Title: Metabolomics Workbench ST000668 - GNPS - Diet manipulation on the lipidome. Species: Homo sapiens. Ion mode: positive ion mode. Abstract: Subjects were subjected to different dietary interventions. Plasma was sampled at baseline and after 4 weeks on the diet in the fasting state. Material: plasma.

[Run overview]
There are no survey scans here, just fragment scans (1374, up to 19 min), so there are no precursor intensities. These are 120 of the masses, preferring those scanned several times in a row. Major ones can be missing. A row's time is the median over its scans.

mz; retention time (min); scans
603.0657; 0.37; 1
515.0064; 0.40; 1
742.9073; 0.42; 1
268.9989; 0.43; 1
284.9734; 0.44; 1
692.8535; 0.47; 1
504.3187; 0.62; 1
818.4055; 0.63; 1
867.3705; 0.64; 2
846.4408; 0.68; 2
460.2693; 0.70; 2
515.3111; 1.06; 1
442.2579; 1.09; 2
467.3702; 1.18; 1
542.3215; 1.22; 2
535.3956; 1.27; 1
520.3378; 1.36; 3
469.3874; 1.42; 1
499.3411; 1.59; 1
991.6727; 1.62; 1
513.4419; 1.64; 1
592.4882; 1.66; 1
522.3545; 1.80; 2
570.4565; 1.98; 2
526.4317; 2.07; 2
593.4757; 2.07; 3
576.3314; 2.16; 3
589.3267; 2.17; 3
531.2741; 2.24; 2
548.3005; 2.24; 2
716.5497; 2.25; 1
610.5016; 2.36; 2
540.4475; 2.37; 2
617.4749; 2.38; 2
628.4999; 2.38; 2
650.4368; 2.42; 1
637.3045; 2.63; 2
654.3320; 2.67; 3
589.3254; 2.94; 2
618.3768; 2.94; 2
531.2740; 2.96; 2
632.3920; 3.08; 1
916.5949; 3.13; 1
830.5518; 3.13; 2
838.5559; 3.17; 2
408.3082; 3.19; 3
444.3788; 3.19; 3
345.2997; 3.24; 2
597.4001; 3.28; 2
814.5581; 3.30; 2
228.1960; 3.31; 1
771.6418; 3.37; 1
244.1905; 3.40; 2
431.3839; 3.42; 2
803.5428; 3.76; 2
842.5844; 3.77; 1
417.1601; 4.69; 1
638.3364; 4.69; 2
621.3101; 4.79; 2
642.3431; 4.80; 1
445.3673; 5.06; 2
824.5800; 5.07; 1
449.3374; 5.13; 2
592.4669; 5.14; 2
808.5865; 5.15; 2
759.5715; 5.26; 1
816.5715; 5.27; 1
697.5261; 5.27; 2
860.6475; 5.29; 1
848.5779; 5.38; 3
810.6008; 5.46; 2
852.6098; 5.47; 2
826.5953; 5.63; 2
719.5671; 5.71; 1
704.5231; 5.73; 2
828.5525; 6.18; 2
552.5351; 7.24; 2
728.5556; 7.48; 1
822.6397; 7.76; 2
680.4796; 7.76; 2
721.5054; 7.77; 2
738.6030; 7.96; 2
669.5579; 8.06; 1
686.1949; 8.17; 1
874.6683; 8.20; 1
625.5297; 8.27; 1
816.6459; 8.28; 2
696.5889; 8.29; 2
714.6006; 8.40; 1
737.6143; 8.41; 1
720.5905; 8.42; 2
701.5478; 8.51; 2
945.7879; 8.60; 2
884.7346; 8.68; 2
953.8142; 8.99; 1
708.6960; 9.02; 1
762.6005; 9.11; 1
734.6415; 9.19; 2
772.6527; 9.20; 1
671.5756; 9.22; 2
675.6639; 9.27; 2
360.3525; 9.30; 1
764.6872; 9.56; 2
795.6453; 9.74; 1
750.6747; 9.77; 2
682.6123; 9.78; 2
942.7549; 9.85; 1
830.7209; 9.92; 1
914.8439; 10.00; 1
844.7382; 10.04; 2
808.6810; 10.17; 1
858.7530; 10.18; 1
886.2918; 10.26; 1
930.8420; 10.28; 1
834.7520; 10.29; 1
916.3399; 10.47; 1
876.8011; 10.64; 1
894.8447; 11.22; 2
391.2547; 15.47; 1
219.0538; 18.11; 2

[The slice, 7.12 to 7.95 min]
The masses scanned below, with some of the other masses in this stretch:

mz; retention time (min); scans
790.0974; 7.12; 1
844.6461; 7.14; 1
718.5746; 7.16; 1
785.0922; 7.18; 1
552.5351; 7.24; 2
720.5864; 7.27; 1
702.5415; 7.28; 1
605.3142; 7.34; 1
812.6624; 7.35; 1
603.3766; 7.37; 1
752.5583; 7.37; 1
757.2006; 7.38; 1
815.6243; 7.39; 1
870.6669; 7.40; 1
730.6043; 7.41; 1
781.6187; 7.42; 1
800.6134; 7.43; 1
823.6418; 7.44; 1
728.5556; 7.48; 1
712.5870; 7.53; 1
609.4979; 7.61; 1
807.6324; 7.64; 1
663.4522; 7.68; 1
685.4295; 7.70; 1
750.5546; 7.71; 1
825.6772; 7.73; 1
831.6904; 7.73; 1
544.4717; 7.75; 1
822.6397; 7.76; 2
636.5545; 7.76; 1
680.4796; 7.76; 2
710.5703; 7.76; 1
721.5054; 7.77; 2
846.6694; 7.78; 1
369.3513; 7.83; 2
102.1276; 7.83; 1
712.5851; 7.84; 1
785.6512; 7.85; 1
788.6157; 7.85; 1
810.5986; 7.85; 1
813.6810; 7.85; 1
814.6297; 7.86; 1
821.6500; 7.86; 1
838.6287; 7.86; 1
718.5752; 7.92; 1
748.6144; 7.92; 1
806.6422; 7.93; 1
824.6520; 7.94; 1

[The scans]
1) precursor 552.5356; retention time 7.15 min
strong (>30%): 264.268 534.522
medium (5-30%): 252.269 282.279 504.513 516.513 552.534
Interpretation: Level 3: Cer 18:1;O2/17:0 | C35H69NO3 | [M+H]+.
Assigned peaks: 552.534 = C35H70NO3+ precursor; 534.522 = C35H68NO2+ (H2O lost); 516.513 = C35H66NO+ (2 H2O lost); 504.513 = C34H66NO+ (CH4O2 lost); 282.279 = C18H36NO+; 264.268 = C18H34N+; 252.269 = C17H34N+

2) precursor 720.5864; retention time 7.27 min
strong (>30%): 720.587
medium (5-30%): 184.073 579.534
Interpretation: Likely the lipid PC O-32:0 (C40H82NO7P, [M+H]+).
Assigned peaks: 720.587 = C40H83NO7P+ precursor; 579.534 = C37H71O4+; 184.073 = C5H15NO4P+

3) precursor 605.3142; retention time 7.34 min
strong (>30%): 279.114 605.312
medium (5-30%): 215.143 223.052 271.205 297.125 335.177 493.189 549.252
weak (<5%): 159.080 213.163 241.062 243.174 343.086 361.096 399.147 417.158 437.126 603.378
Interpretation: Level 3: C33H50O6P2 | [M+H]+ | Bis (2,4-di-tert-butylphenyl) pentaerythritol diphosphite or isomer | CC(C)(C)c1ccc(OP2OCC3(CO2)COP(Oc2ccc(C(C)(C)C)cc2C(C)(C)C)OC3)c(C(C)(C)C)c1.
Assigned peaks: 605.312 = C33H51O6P2+ precursor; 271.205 = C19H27O+; 243.174 = C17H23O+; 223.052 = C11H12O3P+; 215.143 = C15H19O+; 213.163 = C16H21+; 159.080 = C11H11O+

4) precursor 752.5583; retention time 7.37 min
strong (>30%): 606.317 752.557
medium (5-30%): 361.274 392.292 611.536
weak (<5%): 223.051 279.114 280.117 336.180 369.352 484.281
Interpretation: Ion formula C43H79NO7P+; adduct and structure open.
Assigned peaks: 752.557 = C43H79NO7P+ precursor; 611.536 = C41H71O3+; 484.281 = C25H43NO6P+; 369.352 = C27H45+; 361.274 = C23H37O3+; 279.114 = C15H20O3P+; 223.051 = C11H12O3P+

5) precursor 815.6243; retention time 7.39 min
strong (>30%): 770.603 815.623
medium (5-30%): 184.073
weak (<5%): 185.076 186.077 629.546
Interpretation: Tentative composition C45H88N2O8P+.
Assigned peaks: 815.623 = C45H88N2O8P+ precursor; 770.603 = C44H85NO7P+ (CH3NO lost); 184.073 = C5H15NO4P+

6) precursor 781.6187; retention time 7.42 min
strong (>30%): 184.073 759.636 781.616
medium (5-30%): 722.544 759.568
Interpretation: Tentative composition C43H87N2NaO6P+.

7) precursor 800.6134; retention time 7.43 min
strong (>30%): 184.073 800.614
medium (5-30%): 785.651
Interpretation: Ion C45H87NO8P+, likely [M+H]+ of C45H86NO8P; structure open.
Assigned peaks: 800.614 = C45H87NO8P+ precursor; 184.073 = C5H15NO4P+

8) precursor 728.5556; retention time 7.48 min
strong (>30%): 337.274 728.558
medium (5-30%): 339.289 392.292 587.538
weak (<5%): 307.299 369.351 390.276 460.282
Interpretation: A weak lead: PE O-36:3, C41H78NO7P, [M+H]+.
Assigned peaks: 728.558 = C41H79NO7P+ precursor; 587.538 = C39H71O3+; 460.282 = C23H43NO6P+; 369.351 = C27H45+; 339.289 = C21H39O3+; 337.274 = C21H37O3+; 307.299 = C21H39O+

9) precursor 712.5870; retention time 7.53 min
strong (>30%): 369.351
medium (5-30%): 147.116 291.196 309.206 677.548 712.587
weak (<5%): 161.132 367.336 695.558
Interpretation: Ion C45H78NO5+, likely [M+NH4]+ of C45H74O5; structure open.
Assigned peaks: 712.587 = C45H78NO5+ precursor; 695.558 = C45H75O5+ (NH3 lost); 677.548 = C45H73O4+ (H2O + NH3 lost); 369.351 = C27H45+; 367.336 = C27H43+; 309.206 = C18H29O4+; 291.196 = C18H27O3+; 161.132 = C12H17+; 147.116 = C11H15+
Ranked candidates for C45H74O5 [M+NH4]+: CCCCCC(O)C=CC1C(O)CC(O)C1CC=CCC(=O)OC1CCC2(C)C(=CCC3C2CCC2(C)C(C(C)CCCC(C)C)CCC32)C1 0.26; other 0.74

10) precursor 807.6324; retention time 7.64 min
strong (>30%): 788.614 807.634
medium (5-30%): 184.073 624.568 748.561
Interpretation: A weak lead: SM 42:5;O2, C47H87N2O6P, [M+H]+.
Assigned peaks: 807.634 = C47H88N2O6P+ precursor; 788.614 = C47H85N2O5P+•; 748.561 = C44H79NO6P+ (C3H9N lost); 184.073 = C5H15NO4P+

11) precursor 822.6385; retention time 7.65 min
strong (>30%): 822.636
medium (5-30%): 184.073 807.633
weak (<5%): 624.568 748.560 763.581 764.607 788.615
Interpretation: ether phosphatidylcholine; PC O-40:5; C48H88NO7P; [M+H]+. Only the total of carbons and double bonds is known.
Assigned peaks: 822.636 = C48H89NO7P+ precursor; 748.560 = C44H79NO6P+ (C4H10O lost); 184.073 = C5H15NO4P+

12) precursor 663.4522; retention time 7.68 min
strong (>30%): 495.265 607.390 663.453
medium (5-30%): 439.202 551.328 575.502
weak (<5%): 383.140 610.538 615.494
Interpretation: C42H63O4P, seen as [M+H]+. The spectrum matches Tris(2,4-di-tert-butylphenyl)phosphate, CC(C)(C)c1ccc(OP(=O)(Oc2ccc(C(C)(C)C)cc2C(C)(C)C)Oc2ccc(C(C)(C)C)cc2C(C)(C)C)c(C(C)(C)C)c1 (MSI level 2).
Assigned peaks: 663.453 = C42H64O4P+ precursor; 607.390 = C38H56O4P+ (C4H8 lost); 551.328 = C34H48O4P+; 495.265 = C30H40O4P+; 439.202 = C26H32O4P+; 383.140 = C22H24O4P+

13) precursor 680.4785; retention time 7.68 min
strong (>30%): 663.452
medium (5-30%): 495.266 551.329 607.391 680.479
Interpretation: [M+NH4]+ of C42H63O4P, probably Tris(2,4-di-tert-butylphenyl)phosphate, CC(C)(C)c1ccc(OP(=O)(Oc2ccc(C(C)(C)C)cc2C(C)(C)C)Oc2ccc(C(C)(C)C)cc2C(C)(C)C)c(C(C)(C)C)c1.
Assigned peaks: 680.479 = C42H67NO4P+ precursor; 663.452 = C42H64O4P+ (NH3 lost); 607.391 = C38H56O4P+ (C4H11N lost); 551.329 = C34H48O4P+; 495.266 = C30H40O4P+
Ranked candidates for C42H63O4P [M+NH4]+: Tris(2,4-di-tert-butylphenyl)phosphate, CC(C)(C)c1ccc(OP(=O)(Oc2ccc(C(C)(C)C)cc2C(C)(C)C)Oc2ccc(C(C)(C)C)cc2C(C)(C)C)c(C(C)(C)C)c1 0.73; tris(3,5-ditert-butylphenyl) phosphate, CC(C)(C)c1cc(OP(=O)(Oc2cc(C(C)(C)C)cc(C(C)(C)C)c2)Oc2cc(C(C)(C)C)cc(C(C)(C)C)c2)cc(C(C)(C)C)c1 0.04; other 0.23

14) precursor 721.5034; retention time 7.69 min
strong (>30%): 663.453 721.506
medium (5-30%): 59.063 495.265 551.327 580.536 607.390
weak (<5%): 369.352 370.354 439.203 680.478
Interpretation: Tentative composition C44H70N2O4P+. This ion alone may not settle the call.
Assigned peaks: 721.506 = C44H70N2O4P+ precursor; 680.478 = C42H67NO4P+ (C2H3N lost); 663.453 = C42H64O4P+ (C2H6N2 lost); 607.390 = C38H56O4P+; 551.327 = C34H48O4P+; 495.265 = C30H40O4P+; 439.203 = C26H32O4P+; 369.352 = C27H45+

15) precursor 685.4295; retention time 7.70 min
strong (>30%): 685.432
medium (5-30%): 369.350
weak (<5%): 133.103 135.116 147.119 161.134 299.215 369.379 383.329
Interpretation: Comes out with scan 12, and together they fit one molecule, C42H63O4P, as [M+H]+ there and [M+Na]+ here. That would make the ion C42H63NaO4P+.
Assigned peaks: 685.432 = C42H63NaO4P+ precursor; 135.116 = C10H15+

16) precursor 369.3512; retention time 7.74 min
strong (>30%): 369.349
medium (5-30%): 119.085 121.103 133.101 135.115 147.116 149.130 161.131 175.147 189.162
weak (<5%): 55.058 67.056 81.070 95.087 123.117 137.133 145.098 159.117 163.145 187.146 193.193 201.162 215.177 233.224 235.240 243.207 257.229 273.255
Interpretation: Ion formula C27H45+; adduct and structure open. Possibly formed in the source.
Assigned peaks: 369.349 = C27H45+ precursor; 189.162 = C14H21+; 175.147 = C13H19+; 161.131 = C12H17+; 159.117 = C12H15+; 147.116 = C11H15+; 137.133 = C10H17+; 133.101 = C10H13+; 123.117 = C9H15+; 119.085 = C9H11+; 81.070 = C6H9+

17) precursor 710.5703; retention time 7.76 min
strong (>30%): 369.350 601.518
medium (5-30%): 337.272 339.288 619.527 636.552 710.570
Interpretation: Ranked ion formulas (unconfirmed): C45H76NO5+ 0.52. If right, neutral C45H72O5, [M+NH4]+. Under C45H76NO5+: assigned product ions: 619.527 C39H71O5+, 601.518 C39H69O4+, 369.350 C27H45+, 339.288 C21H39O3+, 337.272 C21H37O3+.

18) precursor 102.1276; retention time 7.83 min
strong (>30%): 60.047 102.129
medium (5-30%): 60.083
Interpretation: Tentative composition C6H16N+. Much of the strong signal is not assigned to this ion.

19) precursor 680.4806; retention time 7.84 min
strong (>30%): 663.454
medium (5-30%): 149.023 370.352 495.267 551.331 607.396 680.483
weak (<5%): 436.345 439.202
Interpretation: [M+NH4]+ of C42H63O4P, probably Tris(2,4-di-tert-butylphenyl)phosphate, CC(C)(C)c1ccc(OP(=O)(Oc2ccc(C(C)(C)C)cc2C(C)(C)C)Oc2ccc(C(C)(C)C)cc2C(C)(C)C)c(C(C)(C)C)c1.
Assigned peaks: 680.483 = C42H67NO4P+ precursor; 663.454 = C42H64O4P+ (NH3 lost); 551.331 = C34H48O4P+; 495.267 = C30H40O4P+; 439.202 = C26H32O4P+
Ranked candidates for C42H63O4P [M+NH4]+: Tris(2,4-di-tert-butylphenyl)phosphate, CC(C)(C)c1ccc(OP(=O)(Oc2ccc(C(C)(C)C)cc2C(C)(C)C)Oc2ccc(C(C)(C)C)cc2C(C)(C)C)c(C(C)(C)C)c1 0.72; tris(3,5-ditert-butylphenyl) phosphate, CC(C)(C)c1cc(OP(=O)(Oc2cc(C(C)(C)C)cc(C(C)(C)C)c2)Oc2cc(C(C)(C)C)cc(C(C)(C)C)c2)cc(C(C)(C)C)c1 0.04; other 0.24

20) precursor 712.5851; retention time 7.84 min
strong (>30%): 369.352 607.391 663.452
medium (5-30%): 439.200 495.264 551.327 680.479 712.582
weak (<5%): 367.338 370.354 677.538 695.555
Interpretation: Tentative composition C45H78NO5+. This scan alone may not settle the call. Much of the strong signal is not assigned to this ion.

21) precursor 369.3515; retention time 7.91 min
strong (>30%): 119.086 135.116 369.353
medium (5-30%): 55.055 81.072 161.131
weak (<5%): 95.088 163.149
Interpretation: Tentative composition C27H45+. Possibly formed in the source.
Assigned peaks: 369.353 = C27H45+ precursor; 163.149 = C12H19+; 161.131 = C12H17+; 135.116 = C10H15+; 119.086 = C9H11+; 55.055 = C4H7+

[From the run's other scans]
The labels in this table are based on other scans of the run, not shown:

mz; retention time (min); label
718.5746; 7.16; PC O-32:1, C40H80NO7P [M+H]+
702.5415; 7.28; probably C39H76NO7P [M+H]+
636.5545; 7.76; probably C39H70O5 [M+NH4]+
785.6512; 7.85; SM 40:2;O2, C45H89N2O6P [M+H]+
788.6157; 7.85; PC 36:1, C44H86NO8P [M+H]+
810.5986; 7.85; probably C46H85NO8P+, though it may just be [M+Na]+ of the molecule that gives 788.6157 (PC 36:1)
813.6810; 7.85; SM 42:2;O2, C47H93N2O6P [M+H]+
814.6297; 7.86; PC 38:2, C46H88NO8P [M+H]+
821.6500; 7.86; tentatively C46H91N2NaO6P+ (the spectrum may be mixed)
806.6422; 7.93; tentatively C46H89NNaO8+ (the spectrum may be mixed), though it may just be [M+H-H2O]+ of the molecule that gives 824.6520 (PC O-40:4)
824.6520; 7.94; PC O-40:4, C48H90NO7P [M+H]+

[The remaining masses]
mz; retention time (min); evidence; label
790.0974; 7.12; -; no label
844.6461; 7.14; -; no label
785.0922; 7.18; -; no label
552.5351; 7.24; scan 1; Cer 18:1;O2/17:0, C35H69NO3 [M+H]+
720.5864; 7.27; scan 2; likely PC O-32:0, C40H82NO7P [M+H]+
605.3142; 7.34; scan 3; tentatively Bis (2,4-di-tert-butylphenyl) pentaerythritol diphosphite or an isomer, C33H50O6P2 [M+H]+, usually a lab contaminant
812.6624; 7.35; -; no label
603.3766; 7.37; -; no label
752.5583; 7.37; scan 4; C43H79NO7P+
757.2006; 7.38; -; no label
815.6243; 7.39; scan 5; tentatively C45H88N2O8P+
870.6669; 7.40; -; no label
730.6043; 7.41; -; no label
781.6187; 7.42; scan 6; tentatively C43H87N2NaO6P+
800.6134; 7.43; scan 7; probably C45H86NO8P [M+H]+
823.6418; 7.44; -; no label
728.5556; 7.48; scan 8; tentatively PE O-36:3, C41H78NO7P [M+H]+
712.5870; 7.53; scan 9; probably C45H74O5 [M+NH4]+
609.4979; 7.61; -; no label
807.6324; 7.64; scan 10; tentatively SM 42:5;O2, C47H87N2O6P [M+H]+
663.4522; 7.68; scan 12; putatively Tris(2,4-di-tert-butylphenyl)phosphate, C42H63O4P [M+H]+, usually a lab contaminant
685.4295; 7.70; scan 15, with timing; probably [M+Na]+ of the molecule that gives 663.4522 (putatively Tris(2,4-di-tert-butylphenyl)phosphate), usually a lab contaminant
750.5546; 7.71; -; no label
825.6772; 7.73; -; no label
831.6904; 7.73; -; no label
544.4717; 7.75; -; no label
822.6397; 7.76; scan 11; PC O-40:5, C48H88NO7P [M+H]+
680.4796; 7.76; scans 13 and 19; likely Tris(2,4-di-tert-butylphenyl)phosphate, C42H63O4P [M+NH4]+, usually a lab contaminant
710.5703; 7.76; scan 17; no label
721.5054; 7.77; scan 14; tentatively C44H70N2O4P+
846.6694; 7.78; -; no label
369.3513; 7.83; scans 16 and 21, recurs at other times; C27H45+ (perhaps background, or a peak's tail)
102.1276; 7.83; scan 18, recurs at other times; tentatively C6H16N+ (the spectrum may be mixed) (perhaps background, or a peak's tail)
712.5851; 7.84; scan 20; tentatively C45H78NO5+ (the spectrum may be mixed)
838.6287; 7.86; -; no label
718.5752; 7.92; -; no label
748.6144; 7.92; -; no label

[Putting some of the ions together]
- At 7.68 min, 2 masses probably come from one molecule, putatively Tris(2,4-di-tert-butylphenyl)phosphate (C42H63O4P), usually a lab contaminant: 663.4522 [M+H]+ and 685.4295 [M+Na]+.